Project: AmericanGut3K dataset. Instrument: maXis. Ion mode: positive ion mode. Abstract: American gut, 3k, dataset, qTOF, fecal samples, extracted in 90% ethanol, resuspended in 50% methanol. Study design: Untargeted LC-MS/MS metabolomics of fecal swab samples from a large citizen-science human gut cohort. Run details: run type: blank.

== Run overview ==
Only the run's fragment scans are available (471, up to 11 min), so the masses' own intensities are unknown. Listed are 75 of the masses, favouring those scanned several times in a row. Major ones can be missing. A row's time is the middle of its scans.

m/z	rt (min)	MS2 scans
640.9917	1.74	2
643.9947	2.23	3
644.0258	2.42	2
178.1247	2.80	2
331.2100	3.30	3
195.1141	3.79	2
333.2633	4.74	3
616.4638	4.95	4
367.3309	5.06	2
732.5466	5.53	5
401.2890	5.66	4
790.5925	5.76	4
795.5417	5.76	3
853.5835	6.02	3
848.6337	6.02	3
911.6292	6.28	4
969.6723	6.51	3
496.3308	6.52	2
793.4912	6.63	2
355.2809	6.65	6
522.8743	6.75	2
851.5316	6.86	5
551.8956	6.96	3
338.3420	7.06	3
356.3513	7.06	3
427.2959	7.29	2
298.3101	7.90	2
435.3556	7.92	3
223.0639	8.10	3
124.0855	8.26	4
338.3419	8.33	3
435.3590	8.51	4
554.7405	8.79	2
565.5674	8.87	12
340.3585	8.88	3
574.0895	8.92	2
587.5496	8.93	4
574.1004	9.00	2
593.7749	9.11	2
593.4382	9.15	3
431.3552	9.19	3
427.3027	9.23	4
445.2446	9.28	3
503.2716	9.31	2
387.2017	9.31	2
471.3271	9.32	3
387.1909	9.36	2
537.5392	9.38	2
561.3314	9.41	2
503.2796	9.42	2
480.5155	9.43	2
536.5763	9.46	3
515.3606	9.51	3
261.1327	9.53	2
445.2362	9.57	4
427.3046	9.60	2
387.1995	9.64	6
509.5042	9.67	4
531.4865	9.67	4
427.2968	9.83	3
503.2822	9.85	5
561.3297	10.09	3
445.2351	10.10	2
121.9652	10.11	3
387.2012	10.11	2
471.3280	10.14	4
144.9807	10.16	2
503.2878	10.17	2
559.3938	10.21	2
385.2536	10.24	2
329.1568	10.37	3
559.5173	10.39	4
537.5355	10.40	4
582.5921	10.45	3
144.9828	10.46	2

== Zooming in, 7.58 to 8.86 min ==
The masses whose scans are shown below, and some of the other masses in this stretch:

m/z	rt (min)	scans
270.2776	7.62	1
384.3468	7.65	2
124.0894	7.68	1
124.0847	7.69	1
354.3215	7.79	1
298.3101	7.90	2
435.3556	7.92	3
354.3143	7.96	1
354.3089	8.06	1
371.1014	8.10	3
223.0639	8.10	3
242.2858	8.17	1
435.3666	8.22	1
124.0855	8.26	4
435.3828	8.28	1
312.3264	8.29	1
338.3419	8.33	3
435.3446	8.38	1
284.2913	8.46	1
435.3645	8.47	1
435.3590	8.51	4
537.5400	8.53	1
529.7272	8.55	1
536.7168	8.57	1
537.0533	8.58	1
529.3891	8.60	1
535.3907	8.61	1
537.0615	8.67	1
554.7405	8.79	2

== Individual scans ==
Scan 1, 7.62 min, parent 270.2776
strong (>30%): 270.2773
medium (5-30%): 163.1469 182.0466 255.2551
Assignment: Tentative composition C17H36NO+. This scan alone may not settle the call.

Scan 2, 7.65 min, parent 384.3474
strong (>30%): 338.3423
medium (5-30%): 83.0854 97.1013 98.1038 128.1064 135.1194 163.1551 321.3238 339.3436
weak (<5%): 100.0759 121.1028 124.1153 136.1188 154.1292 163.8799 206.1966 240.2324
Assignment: Ion C23H46NO3+, likely [M+H]+ of C23H45NO3; structure open. Estimated probability 0.84.
Fragment ions:
83.0854 C6H11+
97.1013 C7H13+
100.0759 C5H10NO+
128.1064 C7H14NO+
240.2324 C15H30NO+
338.3423 C22H44NO+ loss of CH2O2

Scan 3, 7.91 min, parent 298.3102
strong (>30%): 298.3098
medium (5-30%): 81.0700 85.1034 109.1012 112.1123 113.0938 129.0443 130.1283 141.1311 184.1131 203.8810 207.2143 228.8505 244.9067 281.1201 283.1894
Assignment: Ion C19H40NO+, likely [M+H]+ of C19H39NO; structure open.

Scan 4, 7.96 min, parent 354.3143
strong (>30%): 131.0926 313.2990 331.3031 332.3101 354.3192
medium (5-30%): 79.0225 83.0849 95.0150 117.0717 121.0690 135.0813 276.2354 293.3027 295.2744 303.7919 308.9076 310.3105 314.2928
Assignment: By mass alone: 83.0849 C6H11+. Formula: undetermined. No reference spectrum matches.

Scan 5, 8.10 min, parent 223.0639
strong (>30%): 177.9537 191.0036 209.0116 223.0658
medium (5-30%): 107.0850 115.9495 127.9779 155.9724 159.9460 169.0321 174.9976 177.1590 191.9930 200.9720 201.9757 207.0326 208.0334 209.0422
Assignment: Losses from the precursor: 3 H2O to 169.0321. By mass alone: 107.0850 C8H11+. Formula: undetermined. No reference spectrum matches.

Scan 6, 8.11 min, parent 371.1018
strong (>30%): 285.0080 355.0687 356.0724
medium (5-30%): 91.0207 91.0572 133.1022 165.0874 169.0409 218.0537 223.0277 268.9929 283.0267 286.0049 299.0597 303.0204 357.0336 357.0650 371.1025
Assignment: Likely siloxane background ion. Estimated probability 0.95.

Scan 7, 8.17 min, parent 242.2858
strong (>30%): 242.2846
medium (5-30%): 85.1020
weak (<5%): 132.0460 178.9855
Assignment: Tentative composition C16H36N+. Estimated probability 0.86. Likely class: Organonitrogen compounds. This scan alone may not settle the call.
Fragment ions:
85.1020 C6H13+
242.2846 C16H36N+ precursor

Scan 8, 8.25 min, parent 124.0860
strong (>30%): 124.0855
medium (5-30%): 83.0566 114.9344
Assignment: Ion formula C6H10N3+; adduct and structure open. This scan alone may not settle the call.

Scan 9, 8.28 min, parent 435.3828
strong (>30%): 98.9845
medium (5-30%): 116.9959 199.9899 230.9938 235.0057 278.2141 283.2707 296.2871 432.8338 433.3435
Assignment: Tentative composition C28H51O3+. This ion alone may not settle the call. Some main peaks are unassigned, so the spectrum may be mixed.

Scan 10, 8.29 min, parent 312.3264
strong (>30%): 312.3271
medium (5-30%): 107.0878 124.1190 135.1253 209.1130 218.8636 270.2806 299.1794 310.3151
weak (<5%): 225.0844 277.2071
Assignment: Tentative composition C20H42NO+. This scan alone may not settle the call.

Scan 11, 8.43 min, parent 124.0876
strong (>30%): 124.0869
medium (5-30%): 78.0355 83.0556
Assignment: Tentative composition C6H10N3+. This scan alone may not settle the call.

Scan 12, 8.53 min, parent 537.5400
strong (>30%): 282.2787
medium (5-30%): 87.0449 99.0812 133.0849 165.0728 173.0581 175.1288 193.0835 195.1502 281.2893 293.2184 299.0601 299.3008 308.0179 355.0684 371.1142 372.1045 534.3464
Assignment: By mass alone: 99.0812 C6H11O+, 87.0449 C4H7O2+. Formula: undetermined. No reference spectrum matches.

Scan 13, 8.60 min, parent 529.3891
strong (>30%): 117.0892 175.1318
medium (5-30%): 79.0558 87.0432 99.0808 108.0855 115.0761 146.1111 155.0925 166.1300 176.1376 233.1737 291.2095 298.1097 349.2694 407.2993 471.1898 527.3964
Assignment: Tentative composition C33H53O5+. This scan alone may not settle the call. Some main peaks are unassigned, so the spectrum may be mixed.

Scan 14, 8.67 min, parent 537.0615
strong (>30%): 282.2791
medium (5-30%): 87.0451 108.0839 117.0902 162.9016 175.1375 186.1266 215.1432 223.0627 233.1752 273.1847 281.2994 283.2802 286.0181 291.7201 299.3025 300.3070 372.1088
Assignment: Formula: undetermined. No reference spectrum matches.

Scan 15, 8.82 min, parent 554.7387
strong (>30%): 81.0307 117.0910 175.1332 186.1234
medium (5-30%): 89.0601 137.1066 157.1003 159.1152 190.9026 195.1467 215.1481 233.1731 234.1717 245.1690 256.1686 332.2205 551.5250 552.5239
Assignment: By mass alone: 157.1003 C12H13+, 137.1066 C8H13N2+, 89.0601 C4H9O2+. Formula: undetermined. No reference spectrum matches.

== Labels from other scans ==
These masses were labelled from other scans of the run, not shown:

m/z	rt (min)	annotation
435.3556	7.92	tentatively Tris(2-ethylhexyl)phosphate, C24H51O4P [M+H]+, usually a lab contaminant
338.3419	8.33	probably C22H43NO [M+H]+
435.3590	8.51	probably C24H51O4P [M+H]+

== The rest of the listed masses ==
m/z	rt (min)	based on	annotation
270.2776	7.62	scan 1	tentatively C17H36NO+
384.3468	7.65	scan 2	probably C23H45NO3 [M+H]+
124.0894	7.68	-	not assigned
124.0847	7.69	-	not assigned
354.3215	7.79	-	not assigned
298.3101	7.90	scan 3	probably C19H39NO [M+H]+
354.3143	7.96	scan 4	not assigned
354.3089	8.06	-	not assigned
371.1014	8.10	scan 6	probably a siloxane background ion
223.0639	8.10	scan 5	not assigned
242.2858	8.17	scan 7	tentatively C16H36N+
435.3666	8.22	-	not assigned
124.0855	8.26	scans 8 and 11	probably C6H10N3+
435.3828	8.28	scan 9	tentatively C28H51O3+ (the spectrum may be mixed)
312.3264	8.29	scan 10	tentatively C20H42NO+
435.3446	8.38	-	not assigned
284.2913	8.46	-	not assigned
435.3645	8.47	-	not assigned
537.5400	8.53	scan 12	not assigned
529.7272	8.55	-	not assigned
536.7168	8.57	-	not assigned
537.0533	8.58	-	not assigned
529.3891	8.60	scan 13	tentatively C33H53O5+ (the spectrum may be mixed)
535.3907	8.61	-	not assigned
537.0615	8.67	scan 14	not assigned
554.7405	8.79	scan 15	not assigned